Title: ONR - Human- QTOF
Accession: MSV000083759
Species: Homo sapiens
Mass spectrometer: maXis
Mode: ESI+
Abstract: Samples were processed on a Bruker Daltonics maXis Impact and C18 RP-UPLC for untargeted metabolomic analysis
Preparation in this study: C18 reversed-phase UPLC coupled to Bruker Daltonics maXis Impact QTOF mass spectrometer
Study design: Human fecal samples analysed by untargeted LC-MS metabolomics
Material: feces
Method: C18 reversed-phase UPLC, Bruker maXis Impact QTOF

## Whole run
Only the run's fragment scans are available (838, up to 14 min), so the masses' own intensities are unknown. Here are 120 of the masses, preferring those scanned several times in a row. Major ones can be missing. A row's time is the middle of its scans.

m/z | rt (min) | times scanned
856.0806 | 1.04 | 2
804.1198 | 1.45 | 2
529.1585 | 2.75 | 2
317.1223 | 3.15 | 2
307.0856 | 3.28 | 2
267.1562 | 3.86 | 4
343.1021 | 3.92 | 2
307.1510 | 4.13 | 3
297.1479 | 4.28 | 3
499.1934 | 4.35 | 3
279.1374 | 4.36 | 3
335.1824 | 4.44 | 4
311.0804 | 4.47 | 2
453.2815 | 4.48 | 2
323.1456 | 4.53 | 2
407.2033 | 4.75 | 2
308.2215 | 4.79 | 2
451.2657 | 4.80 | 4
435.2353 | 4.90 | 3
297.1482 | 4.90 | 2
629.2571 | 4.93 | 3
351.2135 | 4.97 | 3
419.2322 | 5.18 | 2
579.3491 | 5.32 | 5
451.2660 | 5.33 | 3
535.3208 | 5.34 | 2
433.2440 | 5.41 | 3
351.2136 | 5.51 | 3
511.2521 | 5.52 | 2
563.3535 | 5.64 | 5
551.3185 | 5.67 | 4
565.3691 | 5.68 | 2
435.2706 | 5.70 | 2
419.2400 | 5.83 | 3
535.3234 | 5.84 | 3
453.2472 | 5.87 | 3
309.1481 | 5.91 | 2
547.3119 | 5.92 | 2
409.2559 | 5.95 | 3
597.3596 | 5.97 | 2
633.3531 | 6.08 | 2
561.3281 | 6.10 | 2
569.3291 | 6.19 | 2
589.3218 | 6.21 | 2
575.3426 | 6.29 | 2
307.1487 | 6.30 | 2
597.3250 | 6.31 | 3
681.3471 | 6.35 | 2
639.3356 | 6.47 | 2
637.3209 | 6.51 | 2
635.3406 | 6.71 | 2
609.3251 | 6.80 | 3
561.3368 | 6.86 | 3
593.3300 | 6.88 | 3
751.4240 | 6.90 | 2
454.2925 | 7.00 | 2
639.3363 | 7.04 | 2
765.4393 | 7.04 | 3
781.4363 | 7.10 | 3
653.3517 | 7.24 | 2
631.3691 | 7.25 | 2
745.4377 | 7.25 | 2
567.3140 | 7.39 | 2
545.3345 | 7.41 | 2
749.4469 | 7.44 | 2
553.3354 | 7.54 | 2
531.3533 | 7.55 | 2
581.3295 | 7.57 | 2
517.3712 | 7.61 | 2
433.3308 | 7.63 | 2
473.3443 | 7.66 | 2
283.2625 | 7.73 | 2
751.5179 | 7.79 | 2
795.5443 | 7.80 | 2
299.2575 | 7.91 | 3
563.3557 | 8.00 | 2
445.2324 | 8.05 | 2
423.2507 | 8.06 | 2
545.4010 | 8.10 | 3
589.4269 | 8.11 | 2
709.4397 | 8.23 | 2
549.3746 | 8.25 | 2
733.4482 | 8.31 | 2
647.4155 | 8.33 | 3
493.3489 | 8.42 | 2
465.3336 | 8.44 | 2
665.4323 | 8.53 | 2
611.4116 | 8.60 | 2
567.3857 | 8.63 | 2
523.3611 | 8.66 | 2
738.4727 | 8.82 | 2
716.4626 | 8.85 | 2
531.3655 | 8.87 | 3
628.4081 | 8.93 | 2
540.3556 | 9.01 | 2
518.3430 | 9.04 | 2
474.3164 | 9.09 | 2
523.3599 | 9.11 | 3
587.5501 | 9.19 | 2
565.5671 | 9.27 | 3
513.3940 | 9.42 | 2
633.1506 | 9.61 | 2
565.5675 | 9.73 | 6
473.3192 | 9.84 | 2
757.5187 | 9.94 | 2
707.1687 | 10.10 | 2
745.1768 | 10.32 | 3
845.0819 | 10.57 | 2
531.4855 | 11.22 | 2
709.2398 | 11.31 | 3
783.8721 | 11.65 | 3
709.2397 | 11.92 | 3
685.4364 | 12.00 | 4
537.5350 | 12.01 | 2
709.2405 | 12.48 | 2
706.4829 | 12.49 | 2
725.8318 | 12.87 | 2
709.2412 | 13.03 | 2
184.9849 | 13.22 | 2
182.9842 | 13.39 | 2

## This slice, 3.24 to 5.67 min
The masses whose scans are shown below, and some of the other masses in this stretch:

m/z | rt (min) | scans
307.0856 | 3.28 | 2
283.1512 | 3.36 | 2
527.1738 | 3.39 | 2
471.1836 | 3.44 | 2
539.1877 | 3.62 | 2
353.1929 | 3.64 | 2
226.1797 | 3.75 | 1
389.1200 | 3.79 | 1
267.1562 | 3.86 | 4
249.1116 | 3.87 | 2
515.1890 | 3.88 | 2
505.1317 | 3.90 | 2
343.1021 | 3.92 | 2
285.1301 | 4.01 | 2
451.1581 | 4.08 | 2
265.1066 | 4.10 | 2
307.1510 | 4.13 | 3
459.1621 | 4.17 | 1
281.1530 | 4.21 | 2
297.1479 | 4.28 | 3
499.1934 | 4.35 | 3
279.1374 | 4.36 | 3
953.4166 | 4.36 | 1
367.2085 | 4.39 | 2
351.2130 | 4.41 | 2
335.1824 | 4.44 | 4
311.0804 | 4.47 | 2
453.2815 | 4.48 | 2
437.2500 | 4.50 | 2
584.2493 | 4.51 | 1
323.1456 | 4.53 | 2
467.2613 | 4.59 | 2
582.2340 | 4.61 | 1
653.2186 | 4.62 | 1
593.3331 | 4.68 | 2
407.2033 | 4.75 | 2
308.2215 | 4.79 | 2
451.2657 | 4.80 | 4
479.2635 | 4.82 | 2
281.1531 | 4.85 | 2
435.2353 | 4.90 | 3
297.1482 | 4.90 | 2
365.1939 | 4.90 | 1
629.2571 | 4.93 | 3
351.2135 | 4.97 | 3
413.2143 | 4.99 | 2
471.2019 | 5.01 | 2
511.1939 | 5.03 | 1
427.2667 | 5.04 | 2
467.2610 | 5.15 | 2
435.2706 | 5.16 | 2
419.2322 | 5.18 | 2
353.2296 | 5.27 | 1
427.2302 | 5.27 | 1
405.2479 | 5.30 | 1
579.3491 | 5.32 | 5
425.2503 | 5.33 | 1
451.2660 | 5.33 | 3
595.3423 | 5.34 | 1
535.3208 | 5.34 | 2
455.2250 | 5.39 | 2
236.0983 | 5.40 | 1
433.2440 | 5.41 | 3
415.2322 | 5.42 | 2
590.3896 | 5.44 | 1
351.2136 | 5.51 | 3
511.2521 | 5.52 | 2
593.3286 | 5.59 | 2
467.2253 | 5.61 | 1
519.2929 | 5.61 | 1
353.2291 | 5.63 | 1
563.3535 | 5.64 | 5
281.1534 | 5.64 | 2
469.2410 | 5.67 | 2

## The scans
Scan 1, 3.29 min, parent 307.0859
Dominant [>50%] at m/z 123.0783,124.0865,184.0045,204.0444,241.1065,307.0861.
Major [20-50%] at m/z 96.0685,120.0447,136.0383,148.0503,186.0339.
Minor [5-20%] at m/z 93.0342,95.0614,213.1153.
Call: [M+H]+ of C13H14N4O3S, probably Cc1cc(C)nc(NS(=O)(=O)c2ccc(NC=O)cc2)n1.
Possible structures for C13H14N4O3S [M+H]+ (probability): Cc1cc(C)nc(NS(=O)(=O)c2ccc(NC=O)cc2)n1 (72%) | something else (28%)
Annotated peaks: 93.0342: C6H5O+ | 120.0447: C7H6NO+ | 123.0783: C6H9N3+• | 124.0865: C6H10N3+ | 136.0383: C7H6NO2+ | 148.0503: C7H6N3O+ | 184.0045: C5H4N4O2S+• | 204.0444: C6H10N3O3S+ | 307.0861: C13H15N4O3S+ precursor

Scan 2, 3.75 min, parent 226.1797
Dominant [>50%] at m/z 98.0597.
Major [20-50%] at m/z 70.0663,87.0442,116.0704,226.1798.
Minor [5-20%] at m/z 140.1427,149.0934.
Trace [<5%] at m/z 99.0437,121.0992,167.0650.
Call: Likely formula C13H23NO2 ([M+H]+, ion C13H24NO2+).
Annotated peaks: 87.0442: C4H7O2+ | 98.0597: C5H8NO+ | 99.0437: C5H7O2+ | 116.0704: C5H10NO2+ | 140.1427: C9H18N+ (loss of C4H6O2) | 226.1798: C13H24NO2+ precursor

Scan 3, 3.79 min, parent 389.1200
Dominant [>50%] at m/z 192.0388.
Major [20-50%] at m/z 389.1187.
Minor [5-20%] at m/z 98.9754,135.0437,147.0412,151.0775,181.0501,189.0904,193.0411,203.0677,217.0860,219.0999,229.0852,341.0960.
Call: Tentative composition C18H22NaO8+.
Annotated peaks: 135.0437: C8H7O2+ | 147.0412: C7H8NaO2+ | 181.0501: C9H9O4+ | 189.0904: C12H13O2+ | 192.0388: C8H9NaO4+• | 203.0677: C10H12NaO3+ | 217.0860: C13H13O3+ | 229.0852: C14H13O3+ | 389.1187: C18H22NaO8+ precursor

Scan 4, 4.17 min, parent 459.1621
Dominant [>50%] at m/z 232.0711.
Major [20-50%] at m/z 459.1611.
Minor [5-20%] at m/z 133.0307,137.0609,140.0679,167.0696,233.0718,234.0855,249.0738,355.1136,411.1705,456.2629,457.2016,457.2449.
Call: Tentative composition C22H28NaO9+.
Possible structures for C22H28O9 [M+Na]+ (probability): COc1cc(C(O)C(CO)Oc2c(OC)cc(C=CCO)cc2OC)cc(OC)c1O (21%) | something else (79%)
Annotated peaks: 167.0696: C9H11O3+ | 232.0711: C11H13NaO4+• | 234.0855: C11H15NaO4+• | 249.0738: C11H14NaO5+ | 355.1136: C18H20NaO6+ | 459.1611: C22H28NaO9+ precursor

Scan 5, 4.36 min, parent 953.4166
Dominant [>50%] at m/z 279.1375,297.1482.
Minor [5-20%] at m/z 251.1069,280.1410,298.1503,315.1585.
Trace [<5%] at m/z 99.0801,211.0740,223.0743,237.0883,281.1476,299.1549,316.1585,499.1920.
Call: Tentative composition C50H65O18+.
Possible structures for C25H32O9 [2M+H]+ (probability): OCC1OC(OC2CCc3ccc(O)c(c3)-c3cc(ccc3O)CCC(O)C2)C(O)C(O)C1O (24%) | something else (76%)
Annotated peaks: 223.0743: C15H11O2+ | 251.1069: C17H15O2+ | 279.1375: C19H19O2+ | 297.1482: C19H21O3+ | 315.1585: C19H23O4+

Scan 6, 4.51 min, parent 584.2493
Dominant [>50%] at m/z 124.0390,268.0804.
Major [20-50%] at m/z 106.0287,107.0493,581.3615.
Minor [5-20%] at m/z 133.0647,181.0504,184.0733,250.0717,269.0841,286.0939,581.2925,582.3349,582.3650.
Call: Likely formula C31H37NO10 ([M+H]+, ion C31H38NO10+). A better scan would help confirm this.
Possible structures for C31H37NO10 [M+H]+ (probability): O=C(OCC1OC(OC(CCc2ccc(O)cc2)CC(O)CCc2ccc(O)cc2)C(O)C(O)C1O)c1cccnc1 (in silico) (16%) | something else (84%)
Annotated peaks: 106.0287: C6H4NO+ | 107.0493: C7H7O+ | 124.0390: C6H6NO2+ | 133.0647: C9H9O+ | 250.0717: C12H12NO5+ | 268.0804: C12H14NO6+

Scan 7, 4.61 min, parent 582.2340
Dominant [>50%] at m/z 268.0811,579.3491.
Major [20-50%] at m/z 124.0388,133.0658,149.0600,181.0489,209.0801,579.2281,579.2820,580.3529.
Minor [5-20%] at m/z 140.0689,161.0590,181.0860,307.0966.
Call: No confident match or formula.

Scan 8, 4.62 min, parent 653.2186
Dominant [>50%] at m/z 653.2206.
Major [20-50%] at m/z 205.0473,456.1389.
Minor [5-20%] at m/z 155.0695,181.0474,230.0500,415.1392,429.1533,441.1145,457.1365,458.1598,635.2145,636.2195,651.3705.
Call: Tentative composition C32H38NaO13+.
Annotated peaks: 155.0695: C8H11O3+ | 181.0474: C7H10NaO4+ | 205.0473: C9H10NaO4+ | 415.1392: C22H23O8+ | 429.1533: C23H25O8+ | 441.1145: C21H22NaO9+ | 653.2206: C32H38NaO13+ precursor

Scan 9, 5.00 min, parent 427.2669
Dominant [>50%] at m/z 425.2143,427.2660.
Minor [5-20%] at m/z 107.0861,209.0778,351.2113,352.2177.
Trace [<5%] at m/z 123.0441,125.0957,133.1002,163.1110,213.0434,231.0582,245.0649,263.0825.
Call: Low-mass fragments fit 125.0957 C8H13O+, 123.0441 C7H7O2+.

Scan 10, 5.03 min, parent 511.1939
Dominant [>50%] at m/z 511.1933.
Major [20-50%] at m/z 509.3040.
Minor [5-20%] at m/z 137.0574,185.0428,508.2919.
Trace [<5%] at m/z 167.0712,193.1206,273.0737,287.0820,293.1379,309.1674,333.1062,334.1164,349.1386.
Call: No annotation.

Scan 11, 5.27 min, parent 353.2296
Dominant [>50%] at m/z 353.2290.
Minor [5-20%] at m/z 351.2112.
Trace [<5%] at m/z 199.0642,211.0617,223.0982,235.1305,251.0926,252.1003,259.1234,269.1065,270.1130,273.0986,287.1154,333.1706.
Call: Ion formula C18H34NaO5+; adduct and structure open. A better scan would help confirm this.

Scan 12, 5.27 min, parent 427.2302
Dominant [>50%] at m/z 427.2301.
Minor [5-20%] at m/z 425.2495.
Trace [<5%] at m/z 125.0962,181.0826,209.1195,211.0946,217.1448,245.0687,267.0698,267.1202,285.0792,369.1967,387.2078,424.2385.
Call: Tentative composition C20H36NaO8+. This ion alone may not settle the call.

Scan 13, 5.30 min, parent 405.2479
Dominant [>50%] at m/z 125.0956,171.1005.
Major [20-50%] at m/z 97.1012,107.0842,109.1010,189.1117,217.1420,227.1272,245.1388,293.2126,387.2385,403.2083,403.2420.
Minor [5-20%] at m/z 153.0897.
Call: Tentative composition C20H37O8+.
Annotated peaks: 97.1012: C7H13+ | 109.1010: C8H13+ | 125.0956: C8H13O+ | 171.1005: C9H15O3+ | 189.1117: C9H17O4+ | 227.1272: C12H19O4+ | 245.1388: C12H21O5+ | 387.2385: C20H35O7+ (loss of H2O)

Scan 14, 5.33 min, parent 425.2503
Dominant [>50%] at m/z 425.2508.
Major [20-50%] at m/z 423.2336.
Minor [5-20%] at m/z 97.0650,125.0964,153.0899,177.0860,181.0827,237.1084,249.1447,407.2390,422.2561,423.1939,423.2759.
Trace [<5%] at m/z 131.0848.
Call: Mass differences fit H2O to 407.2390. Low-mass fragments fit 131.0848 C10H11+, 125.0964 C8H13O+, 97.0650 C6H9O+.

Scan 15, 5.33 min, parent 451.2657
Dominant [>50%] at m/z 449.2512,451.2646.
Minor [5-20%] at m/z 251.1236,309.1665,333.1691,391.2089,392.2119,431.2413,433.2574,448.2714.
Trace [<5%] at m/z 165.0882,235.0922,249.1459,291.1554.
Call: Tentative composition C23H40NaO7+. A better scan would help confirm this.

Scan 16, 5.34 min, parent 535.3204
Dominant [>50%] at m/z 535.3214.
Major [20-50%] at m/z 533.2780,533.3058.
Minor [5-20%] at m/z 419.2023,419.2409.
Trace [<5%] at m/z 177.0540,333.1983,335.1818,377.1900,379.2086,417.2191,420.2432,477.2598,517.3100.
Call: No annotation.

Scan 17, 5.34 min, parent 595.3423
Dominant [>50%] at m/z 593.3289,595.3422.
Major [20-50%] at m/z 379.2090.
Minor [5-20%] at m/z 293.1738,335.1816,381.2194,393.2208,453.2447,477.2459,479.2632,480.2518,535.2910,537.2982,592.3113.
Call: Tentative composition C30H52NaO10+.

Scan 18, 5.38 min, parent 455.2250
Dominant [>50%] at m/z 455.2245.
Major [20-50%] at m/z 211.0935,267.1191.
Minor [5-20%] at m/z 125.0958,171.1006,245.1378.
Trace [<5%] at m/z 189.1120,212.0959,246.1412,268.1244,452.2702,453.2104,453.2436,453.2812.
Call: Tentative composition C21H36NaO9+.
Annotated peaks: 125.0958: C8H13O+ | 171.1006: C9H15O3+ | 189.1120: C9H17O4+ | 211.0935: C9H16NaO4+ | 245.1378: C12H21O5+ | 267.1191: C12H20NaO5+ | 455.2245: C21H36NaO9+ precursor

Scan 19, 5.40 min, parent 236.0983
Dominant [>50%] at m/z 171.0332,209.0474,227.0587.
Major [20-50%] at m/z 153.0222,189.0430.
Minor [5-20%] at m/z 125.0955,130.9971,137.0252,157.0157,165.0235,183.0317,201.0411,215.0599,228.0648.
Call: Probably not a sample metabolite as such: calcium adduct ion, CaC8H22NO2S+.

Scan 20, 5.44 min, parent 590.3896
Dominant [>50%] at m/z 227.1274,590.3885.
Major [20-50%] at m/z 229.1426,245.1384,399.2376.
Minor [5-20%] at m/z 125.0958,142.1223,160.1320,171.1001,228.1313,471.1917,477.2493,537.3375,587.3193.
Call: Low-mass fragments fit 142.1223 C8H16NO+, 125.0958 C8H13O+.

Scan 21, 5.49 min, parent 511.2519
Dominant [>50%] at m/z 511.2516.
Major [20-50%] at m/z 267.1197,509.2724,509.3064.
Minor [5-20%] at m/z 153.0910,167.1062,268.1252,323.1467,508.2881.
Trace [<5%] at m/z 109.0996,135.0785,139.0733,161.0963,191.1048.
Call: Tentative composition C24H40NaO10+. A better scan would help confirm this.

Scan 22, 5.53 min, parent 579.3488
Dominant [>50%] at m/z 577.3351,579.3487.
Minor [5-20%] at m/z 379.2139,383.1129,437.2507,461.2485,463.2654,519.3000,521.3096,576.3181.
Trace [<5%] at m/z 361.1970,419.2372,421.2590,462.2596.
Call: Not annotated.

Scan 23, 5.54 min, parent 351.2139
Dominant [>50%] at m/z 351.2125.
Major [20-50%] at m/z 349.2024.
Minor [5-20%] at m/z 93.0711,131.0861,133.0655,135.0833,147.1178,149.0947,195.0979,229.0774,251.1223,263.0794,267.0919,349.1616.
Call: Tentative composition C18H32NaO5+. This ion alone may not settle the call.

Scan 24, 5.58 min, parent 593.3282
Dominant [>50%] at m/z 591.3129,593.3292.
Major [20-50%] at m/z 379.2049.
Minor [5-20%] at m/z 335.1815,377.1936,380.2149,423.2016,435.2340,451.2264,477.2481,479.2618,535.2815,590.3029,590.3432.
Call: Likely formula C30H50O10 ([M+Na]+, ion C30H50NaO10+).

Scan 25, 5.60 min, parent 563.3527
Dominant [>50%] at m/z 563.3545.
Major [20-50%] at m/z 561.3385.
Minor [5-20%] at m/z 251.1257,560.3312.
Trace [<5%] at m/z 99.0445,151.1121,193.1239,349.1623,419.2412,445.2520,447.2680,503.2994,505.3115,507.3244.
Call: Tentative composition C30H52NaO8+. A better scan would help confirm this.

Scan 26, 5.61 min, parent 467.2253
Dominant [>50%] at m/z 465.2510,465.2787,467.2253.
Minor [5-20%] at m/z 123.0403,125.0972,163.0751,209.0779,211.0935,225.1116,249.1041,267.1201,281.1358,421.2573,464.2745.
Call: No confident match or formula.

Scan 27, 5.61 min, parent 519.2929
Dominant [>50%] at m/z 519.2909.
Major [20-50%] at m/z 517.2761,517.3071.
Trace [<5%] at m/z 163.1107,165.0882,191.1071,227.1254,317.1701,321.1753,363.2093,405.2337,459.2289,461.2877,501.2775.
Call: Tentative composition C27H44NaO8+. A better scan would help confirm this.

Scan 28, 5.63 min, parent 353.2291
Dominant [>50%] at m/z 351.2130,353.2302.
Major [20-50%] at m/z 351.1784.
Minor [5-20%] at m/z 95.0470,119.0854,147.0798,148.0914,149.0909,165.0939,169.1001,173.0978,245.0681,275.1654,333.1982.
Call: Tentative composition C18H34NaO5+. A better scan would help confirm this.

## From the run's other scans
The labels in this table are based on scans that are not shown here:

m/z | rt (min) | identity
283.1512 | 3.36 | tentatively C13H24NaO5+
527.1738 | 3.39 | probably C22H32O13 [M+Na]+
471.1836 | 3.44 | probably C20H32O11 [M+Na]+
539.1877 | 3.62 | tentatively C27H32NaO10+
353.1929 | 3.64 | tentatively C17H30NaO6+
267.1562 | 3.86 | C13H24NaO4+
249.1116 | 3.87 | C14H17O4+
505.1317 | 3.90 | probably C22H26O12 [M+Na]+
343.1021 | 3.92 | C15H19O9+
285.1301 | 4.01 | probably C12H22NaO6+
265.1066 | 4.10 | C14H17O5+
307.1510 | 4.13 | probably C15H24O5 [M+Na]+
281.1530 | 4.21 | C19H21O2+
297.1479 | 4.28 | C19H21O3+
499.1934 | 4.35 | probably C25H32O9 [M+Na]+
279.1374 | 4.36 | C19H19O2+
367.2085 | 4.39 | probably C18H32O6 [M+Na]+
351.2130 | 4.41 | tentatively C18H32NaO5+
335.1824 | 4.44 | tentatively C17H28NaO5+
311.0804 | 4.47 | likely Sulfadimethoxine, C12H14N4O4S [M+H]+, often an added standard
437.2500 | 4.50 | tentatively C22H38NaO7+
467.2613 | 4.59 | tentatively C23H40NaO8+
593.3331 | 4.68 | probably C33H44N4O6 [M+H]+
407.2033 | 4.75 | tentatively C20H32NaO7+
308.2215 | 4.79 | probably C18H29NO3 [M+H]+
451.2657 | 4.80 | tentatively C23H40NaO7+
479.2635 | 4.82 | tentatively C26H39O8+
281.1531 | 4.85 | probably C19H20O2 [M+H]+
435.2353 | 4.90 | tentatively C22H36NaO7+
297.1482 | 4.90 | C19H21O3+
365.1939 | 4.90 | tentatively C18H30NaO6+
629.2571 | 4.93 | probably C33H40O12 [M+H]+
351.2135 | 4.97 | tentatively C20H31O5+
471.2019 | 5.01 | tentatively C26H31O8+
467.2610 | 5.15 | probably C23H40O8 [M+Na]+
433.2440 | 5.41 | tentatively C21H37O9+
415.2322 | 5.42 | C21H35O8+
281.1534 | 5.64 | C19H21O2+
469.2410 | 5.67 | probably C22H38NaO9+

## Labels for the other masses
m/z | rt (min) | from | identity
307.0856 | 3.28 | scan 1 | likely Cc1cc(C)nc(NS(=O)(=O)c2ccc(NC=O)cc2)n1, C13H14N4O3S [M+H]+
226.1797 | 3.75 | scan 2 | probably C13H23NO2 [M+H]+
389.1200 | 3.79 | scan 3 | tentatively C18H22NaO8+
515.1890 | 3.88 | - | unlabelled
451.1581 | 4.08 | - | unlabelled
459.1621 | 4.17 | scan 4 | tentatively C22H28NaO9+
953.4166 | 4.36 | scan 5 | tentatively C50H65O18+
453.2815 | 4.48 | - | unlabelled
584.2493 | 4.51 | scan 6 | probably C31H37NO10 [M+H]+
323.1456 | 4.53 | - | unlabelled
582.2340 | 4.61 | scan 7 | unlabelled
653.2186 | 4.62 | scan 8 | tentatively C32H38NaO13+
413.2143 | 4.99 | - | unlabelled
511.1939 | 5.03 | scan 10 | unlabelled
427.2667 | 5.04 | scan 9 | unlabelled
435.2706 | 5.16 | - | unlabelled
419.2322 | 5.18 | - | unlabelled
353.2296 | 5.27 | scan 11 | probably C18H34NaO5+
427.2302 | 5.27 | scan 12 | tentatively C20H36NaO8+
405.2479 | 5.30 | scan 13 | tentatively C20H37O8+
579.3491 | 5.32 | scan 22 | unlabelled
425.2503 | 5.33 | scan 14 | unlabelled
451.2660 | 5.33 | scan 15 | tentatively C23H40NaO7+
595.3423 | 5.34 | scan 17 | tentatively C30H52NaO10+
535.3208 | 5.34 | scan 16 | unlabelled
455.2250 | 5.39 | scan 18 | tentatively C21H36NaO9+
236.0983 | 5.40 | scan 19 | probably a calcium adduct ion
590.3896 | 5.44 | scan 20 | unlabelled
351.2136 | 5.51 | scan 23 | tentatively C18H32NaO5+
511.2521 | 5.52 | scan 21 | tentatively C24H40NaO10+
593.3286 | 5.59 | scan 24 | probably C30H50O10 [M+Na]+
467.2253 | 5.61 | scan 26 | unlabelled
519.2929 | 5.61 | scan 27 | tentatively C27H44NaO8+
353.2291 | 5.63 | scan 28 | tentatively C18H34NaO5+
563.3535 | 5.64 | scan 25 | tentatively C30H52NaO8+